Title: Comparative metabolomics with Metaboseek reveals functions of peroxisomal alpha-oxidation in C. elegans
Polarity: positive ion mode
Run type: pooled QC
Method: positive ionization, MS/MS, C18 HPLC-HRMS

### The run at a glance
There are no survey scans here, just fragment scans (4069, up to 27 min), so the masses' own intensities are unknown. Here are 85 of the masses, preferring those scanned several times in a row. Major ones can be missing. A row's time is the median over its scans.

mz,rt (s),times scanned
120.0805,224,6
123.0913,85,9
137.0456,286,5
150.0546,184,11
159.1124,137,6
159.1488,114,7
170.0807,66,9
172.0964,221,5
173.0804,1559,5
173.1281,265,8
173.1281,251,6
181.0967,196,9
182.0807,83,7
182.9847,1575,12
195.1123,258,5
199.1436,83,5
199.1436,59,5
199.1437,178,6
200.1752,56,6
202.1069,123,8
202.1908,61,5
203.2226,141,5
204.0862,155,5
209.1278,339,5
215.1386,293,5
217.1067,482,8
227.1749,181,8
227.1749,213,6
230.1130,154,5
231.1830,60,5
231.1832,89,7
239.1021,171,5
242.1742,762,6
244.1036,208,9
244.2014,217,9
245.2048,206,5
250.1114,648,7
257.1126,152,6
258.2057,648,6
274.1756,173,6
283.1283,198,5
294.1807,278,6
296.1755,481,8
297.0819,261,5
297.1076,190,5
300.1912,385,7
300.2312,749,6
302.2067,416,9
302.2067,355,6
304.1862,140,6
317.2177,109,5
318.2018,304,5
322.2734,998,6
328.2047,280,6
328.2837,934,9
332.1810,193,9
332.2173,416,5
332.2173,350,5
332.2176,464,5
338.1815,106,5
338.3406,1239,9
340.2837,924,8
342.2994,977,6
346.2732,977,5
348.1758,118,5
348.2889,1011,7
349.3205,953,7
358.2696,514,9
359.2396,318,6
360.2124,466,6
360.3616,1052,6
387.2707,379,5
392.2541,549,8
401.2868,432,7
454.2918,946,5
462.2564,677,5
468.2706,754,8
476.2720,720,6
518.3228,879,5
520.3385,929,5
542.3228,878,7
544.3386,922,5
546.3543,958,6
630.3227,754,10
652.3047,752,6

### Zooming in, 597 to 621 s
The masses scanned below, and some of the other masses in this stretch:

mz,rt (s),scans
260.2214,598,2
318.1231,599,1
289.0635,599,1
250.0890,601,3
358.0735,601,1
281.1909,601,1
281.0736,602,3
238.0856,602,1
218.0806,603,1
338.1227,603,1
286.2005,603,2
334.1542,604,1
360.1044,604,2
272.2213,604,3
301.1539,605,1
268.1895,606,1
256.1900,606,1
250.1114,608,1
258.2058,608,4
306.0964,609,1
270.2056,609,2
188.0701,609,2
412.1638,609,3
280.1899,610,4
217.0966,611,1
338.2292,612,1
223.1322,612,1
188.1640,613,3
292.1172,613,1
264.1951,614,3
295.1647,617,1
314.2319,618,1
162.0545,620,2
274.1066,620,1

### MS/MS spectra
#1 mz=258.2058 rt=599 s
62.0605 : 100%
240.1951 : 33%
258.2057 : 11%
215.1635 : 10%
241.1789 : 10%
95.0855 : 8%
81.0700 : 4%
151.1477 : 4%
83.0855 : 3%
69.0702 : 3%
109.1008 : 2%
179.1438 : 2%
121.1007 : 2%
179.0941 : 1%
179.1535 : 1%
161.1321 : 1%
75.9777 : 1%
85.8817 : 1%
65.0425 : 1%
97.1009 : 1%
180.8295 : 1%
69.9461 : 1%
Ion C14H28NO3+, likely [M+H]+ of C14H27NO3; structure open. Estimated probability 0.99.
Fragment ions:
  62.0605: C2H8NO+
  81.0700: C6H9+
  95.0855: C7H11+
  215.1635: C12H23O3+
  240.1951: C14H26NO2+
  241.1789: C14H25O3+
  258.2057: C14H28NO3+ precursor
Candidates for C14H27NO3 [M+H]+, with the chance of each:
  CCC(=O)CCCCCCCCC(=O)NCCO (in silico) 0.15
  CC(=O)CCCCCCCCCC(=O)NCCO (in silico) 0.04
  not listed 0.81

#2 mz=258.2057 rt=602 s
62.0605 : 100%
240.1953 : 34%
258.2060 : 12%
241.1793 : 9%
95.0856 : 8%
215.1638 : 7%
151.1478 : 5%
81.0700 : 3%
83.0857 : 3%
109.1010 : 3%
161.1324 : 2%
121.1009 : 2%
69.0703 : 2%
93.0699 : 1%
Ion C14H28NO3+, likely [M+H]+ of C14H27NO3; structure open. Estimated probability 0.99.
Fragment ions:
  62.0605: C2H8NO+
  95.0856: C7H11+
  151.1478: C11H19+
  215.1638: C12H23O3+
  240.1953: C14H26NO2+
  241.1793: C14H25O3+
  258.2060: C14H28NO3+ precursor
Candidates for C14H27NO3 [M+H]+, with the chance of each:
  CCC(=O)CCCCCCCCC(=O)NCCO (in silico) 0.15
  CC(=O)CCCCCCCCCC(=O)NCCO (in silico) 0.04
  not listed 0.81

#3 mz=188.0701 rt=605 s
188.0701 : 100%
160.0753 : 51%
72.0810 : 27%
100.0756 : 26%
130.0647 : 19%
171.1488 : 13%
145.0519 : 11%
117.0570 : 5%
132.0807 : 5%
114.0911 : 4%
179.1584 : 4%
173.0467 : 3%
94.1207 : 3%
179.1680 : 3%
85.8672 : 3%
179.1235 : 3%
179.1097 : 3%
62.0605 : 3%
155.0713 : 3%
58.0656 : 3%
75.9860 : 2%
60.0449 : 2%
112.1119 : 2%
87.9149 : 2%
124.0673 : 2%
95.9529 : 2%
Best ion formula, uncertain: C11H10NO2+. Estimated probability 0.89.
Fragment ions:
  130.0647: C9H8N+
  132.0807: C9H10N+
  145.0519: C9H7NO+•
  160.0753: C10H10NO+
  188.0701: C11H10NO2+ precursor

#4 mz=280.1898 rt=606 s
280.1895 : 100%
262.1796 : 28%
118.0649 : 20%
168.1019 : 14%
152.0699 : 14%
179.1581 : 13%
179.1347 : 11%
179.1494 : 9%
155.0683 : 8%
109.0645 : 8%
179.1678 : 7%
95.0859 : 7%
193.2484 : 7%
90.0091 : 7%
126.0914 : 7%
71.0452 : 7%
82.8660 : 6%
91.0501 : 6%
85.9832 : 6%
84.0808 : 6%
Best ion formula, uncertain: C16H26NO3+. Estimated probability 0.81.
Fragment ions:
  84.0808: C5H10N+
  95.0859: C7H11+
  109.0645: C7H9O+
  118.0649: C8H8N+
  126.0914: C7H12NO+
  152.0699: C8H10NO2+
  168.1019: C9H14NO2+
  262.1796: C16H24NO2+
  280.1895: C16H26NO3+ precursor

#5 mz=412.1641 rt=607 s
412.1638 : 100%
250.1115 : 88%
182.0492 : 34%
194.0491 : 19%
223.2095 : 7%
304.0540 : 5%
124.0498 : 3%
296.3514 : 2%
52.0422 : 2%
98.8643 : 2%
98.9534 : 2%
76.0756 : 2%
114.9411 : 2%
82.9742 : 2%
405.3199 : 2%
Ion C17H26N5O5S+, likely [M+H]+ of C17H25N5O5S; structure open. Estimated probability 0.87.
Fragment ions:
  182.0492: C6H8N5S+
  194.0491: C7H8N5S+
  250.1115: C11H16N5S+
  412.1638: C17H26N5O5S+ precursor
Candidates for C17H25N5O5S [M+H]+, with the chance of each:
  CSc1nc(NCC=C(C)C)c2ncn(C3OC(CO)C(O)C(O)C3O)c2n1 (in silico) 0.21
  not listed 0.79

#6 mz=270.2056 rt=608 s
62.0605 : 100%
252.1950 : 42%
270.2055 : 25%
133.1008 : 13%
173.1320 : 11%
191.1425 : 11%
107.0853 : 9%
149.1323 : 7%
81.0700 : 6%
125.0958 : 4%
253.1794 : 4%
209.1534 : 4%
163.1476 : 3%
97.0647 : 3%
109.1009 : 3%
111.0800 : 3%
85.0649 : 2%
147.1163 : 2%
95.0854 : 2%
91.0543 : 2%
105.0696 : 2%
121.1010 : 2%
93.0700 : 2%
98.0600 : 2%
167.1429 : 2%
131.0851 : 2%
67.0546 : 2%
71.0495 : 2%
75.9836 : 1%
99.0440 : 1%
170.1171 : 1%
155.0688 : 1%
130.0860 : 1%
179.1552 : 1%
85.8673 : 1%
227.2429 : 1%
A weak lead: NAE 13:2;O, C15H27NO3, [M+H]+. Estimated probability 0.77.
Fragment ions:
  62.0605: C2H8NO+
  81.0700: C6H9+
  107.0853: C8H11+
  125.0958: C8H13O+
  133.1008: C10H13+
  149.1323: C11H17+
  173.1320: C13H17+
  191.1425: C13H19O+
  209.1534: C13H21O2+
  252.1950: C15H26NO2+
  253.1794: C15H25O3+
  270.2055: C15H28NO3+ precursor

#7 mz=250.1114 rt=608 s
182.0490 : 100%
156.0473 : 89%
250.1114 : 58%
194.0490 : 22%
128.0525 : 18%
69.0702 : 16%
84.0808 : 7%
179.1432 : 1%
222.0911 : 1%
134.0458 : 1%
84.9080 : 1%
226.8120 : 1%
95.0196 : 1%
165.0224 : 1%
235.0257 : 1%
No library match. No confident formula. Mass differences fit C4H8 to 194.0490, C5H8 to 182.0490. Low-mass fragments fit 84.0808 C5H10N+, 69.0702 C5H9+.

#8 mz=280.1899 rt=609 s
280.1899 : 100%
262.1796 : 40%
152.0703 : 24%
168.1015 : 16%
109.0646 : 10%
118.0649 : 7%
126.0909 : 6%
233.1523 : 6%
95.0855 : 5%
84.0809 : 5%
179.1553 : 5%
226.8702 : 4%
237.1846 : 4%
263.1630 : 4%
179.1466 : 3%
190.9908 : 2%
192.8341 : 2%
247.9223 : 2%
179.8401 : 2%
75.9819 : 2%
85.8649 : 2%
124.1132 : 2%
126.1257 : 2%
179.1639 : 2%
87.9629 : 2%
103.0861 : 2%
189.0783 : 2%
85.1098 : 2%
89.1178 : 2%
Ion C16H26NO3+, likely [M+H]+ of C16H25NO3; structure open. Estimated probability 0.91.
Fragment ions:
  84.0809: C5H10N+
  95.0855: C7H11+
  109.0646: C7H9O+
  118.0649: C8H8N+
  126.0909: C7H12NO+
  152.0703: C8H10NO2+
  168.1015: C9H14NO2+
  233.1523: C15H21O2+
  237.1846: C15H25O2+
  262.1796: C16H24NO2+
  263.1630: C16H23O3+
  280.1899: C16H26NO3+ precursor

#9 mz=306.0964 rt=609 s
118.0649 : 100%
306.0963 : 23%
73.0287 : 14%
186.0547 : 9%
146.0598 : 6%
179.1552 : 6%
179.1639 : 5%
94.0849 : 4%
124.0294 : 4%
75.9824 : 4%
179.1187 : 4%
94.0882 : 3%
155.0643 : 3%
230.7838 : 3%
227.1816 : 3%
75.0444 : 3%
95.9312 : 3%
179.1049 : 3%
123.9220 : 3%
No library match. Candidate ion formulas, none certain: C15H16NO6+, score 0.90. Top candidate: [M+H]+ of C15H15NO6. Assuming C15H16NO6+: fragment formulas: 186.0547 C11H8NO2+, 146.0598 C9H8NO+, 118.0649 C8H8N+, 73.0287 C3H5O2+.

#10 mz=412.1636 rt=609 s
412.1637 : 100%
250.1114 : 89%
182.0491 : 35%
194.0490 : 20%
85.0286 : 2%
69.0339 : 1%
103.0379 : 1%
Ion C17H26N5O5S+, likely [M+H]+ of C17H25N5O5S; structure open. Estimated probability 0.88. Class: Purine nucleosides.
Fragment ions:
  182.0491: C6H8N5S+
  194.0490: C7H8N5S+
  250.1114: C11H16N5S+
  412.1637: C17H26N5O5S+ precursor
Candidates for C17H25N5O5S [M+H]+, with the chance of each:
  CSc1nc(NCC=C(C)C)c2ncn(C3OC(CO)C(O)C(O)C3O)c2n1 (in silico) 0.21
  not listed 0.79

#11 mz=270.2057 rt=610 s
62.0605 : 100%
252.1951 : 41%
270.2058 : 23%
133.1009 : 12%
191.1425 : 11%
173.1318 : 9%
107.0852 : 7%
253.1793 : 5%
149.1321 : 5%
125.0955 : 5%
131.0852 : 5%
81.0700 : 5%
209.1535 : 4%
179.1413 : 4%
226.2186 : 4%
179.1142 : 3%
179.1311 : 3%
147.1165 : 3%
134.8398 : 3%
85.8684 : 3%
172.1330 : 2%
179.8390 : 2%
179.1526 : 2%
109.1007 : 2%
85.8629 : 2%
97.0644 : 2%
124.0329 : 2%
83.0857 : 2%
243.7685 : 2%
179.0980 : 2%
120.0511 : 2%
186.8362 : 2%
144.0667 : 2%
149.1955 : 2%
A weak lead: NAE 13:2;O, C15H27NO3, [M+H]+. Estimated probability 0.76.
Fragment ions:
  62.0605: C2H8NO+
  81.0700: C6H9+
  107.0852: C8H11+
  125.0955: C8H13O+
  131.0852: C10H11+
  133.1009: C10H13+
  149.1321: C11H17+
  173.1318: C13H17+
  191.1425: C13H19O+
  209.1535: C13H21O2+
  252.1951: C15H26NO2+
  253.1793: C15H25O3+
  270.2058: C15H28NO3+ precursor

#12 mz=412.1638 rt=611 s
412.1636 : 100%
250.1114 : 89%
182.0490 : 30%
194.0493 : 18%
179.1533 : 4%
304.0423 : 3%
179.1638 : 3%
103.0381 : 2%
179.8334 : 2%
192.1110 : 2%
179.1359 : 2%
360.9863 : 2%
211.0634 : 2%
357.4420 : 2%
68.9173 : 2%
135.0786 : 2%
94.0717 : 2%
Ion C17H26N5O5S+, likely [M+H]+ of C17H25N5O5S; structure open. Estimated probability 0.87.
Fragment ions:
  179.1533: C11H19N2+
  182.0490: C6H8N5S+
  194.0493: C7H8N5S+
  250.1114: C11H16N5S+
  412.1636: C17H26N5O5S+ precursor
Candidates for C17H25N5O5S [M+H]+, with the chance of each:
  CSc1nc(NCC=C(C)C)c2ncn(C3OC(CO)C(O)C(O)C3O)c2n1 (in silico) 0.21
  not listed 0.79

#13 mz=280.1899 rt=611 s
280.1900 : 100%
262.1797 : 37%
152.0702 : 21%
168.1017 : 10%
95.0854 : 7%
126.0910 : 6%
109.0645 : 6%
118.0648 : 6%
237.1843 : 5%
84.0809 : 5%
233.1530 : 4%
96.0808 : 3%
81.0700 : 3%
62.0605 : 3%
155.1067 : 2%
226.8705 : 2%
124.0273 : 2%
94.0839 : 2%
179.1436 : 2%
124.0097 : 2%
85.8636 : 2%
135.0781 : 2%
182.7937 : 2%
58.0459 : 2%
Ion C16H26NO3+, likely [M+H]+ of C16H25NO3; structure open. Estimated probability 0.93.
Fragment ions:
  62.0605: C2H8NO+
  81.0700: C6H9+
  84.0809: C5H10N+
  95.0854: C7H11+
  96.0808: C6H10N+
  109.0645: C7H9O+
  118.0648: C8H8N+
  126.0910: C7H12NO+
  152.0702: C8H10NO2+
  155.1067: C9H15O2+
  168.1017: C9H14NO2+
  179.1436: C12H19O+
  233.1530: C15H21O2+
  237.1843: C15H25O2+
  262.1797: C16H24NO2+
  280.1900: C16H26NO3+ precursor

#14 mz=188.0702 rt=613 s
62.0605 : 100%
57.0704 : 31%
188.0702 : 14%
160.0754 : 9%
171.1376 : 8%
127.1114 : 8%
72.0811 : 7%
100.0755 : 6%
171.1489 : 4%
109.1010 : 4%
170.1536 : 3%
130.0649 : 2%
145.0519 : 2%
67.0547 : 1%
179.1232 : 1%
Best ion formula, uncertain: C11H10NO2+.

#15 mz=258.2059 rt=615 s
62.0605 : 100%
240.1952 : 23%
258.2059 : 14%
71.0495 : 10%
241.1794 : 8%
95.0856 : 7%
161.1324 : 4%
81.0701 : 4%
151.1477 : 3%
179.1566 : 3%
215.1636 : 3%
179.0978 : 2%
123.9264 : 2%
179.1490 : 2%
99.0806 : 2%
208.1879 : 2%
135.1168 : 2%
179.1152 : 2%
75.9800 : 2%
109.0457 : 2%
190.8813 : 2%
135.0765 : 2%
Ion C14H28NO3+, likely [M+H]+ of C14H27NO3; structure open. Estimated probability 0.97.
Fragment ions:
  62.0605: C2H8NO+
  71.0495: C4H7O+
  95.0856: C7H11+
  240.1952: C14H26NO2+
  241.1794: C14H25O3+
  258.2059: C14H28NO3+ precursor
Candidates for C14H27NO3 [M+H]+, with the chance of each:
  CCC(=O)CCCCCCCCC(=O)NCCO (in silico) 0.15
  CC(=O)CCCCCCCCCC(=O)NCCO (in silico) 0.04
  not listed 0.81

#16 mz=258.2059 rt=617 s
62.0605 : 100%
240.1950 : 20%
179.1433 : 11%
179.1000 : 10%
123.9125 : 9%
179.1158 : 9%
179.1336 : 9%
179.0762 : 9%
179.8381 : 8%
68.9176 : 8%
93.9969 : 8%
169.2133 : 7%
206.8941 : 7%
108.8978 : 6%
Ion C14H28NO3+, likely [M+H]+ of C14H27NO3; structure open. Estimated probability 0.89.
Fragment ions:
  62.0605: C2H8NO+
  179.1433: C12H19O+
  240.1950: C14H26NO2+

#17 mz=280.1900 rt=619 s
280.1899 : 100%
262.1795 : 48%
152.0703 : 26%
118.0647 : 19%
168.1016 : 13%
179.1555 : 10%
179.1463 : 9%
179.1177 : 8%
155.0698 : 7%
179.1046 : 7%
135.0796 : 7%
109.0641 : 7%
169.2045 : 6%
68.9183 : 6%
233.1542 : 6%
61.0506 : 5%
Composition C16H26NO3+; not identified further. Estimated probability 0.95.
Fragment ions:
  109.0641: C7H9O+
  118.0647: C8H8N+
  135.0796: C9H11O+
  152.0703: C8H10NO2+
  155.0698: C8H11O3+
  168.1016: C9H14NO2+
  262.1795: C16H24NO2+
  280.1899: C16H26NO3+ precursor

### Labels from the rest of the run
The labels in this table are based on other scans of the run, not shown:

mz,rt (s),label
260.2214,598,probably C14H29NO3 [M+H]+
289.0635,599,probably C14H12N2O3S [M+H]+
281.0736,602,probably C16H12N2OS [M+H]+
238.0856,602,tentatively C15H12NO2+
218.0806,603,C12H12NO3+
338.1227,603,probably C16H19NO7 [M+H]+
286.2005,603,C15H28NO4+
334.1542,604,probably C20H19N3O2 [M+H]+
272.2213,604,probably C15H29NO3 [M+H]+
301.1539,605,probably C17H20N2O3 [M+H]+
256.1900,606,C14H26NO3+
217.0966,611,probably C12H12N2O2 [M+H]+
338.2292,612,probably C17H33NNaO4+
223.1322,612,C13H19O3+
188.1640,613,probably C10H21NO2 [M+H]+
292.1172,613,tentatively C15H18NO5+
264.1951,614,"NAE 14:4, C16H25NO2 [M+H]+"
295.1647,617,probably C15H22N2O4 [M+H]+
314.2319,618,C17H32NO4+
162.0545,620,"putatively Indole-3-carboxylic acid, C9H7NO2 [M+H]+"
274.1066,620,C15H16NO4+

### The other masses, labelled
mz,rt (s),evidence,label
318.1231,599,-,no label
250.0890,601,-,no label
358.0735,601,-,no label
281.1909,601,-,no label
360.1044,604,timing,probably [M+Na]+ of the molecule that gives 338.1227 (C16H19NO7)
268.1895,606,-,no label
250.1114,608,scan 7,no label
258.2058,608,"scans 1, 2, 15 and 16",probably C14H27NO3 [M+H]+
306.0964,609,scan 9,no label
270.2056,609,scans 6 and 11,"tentatively NAE 13:2;O, C15H27NO3 [M+H]+"
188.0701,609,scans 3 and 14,tentatively C11H10NO2+
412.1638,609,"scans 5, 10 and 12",probably C17H25N5O5S [M+H]+
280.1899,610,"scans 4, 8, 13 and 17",probably C16H25NO3 [M+H]+

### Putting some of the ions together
- At 603 s, 2 masses probably come from one molecule, C16H19NO7: 338.1227 [M+H]+ and 360.1044 [M+Na]+.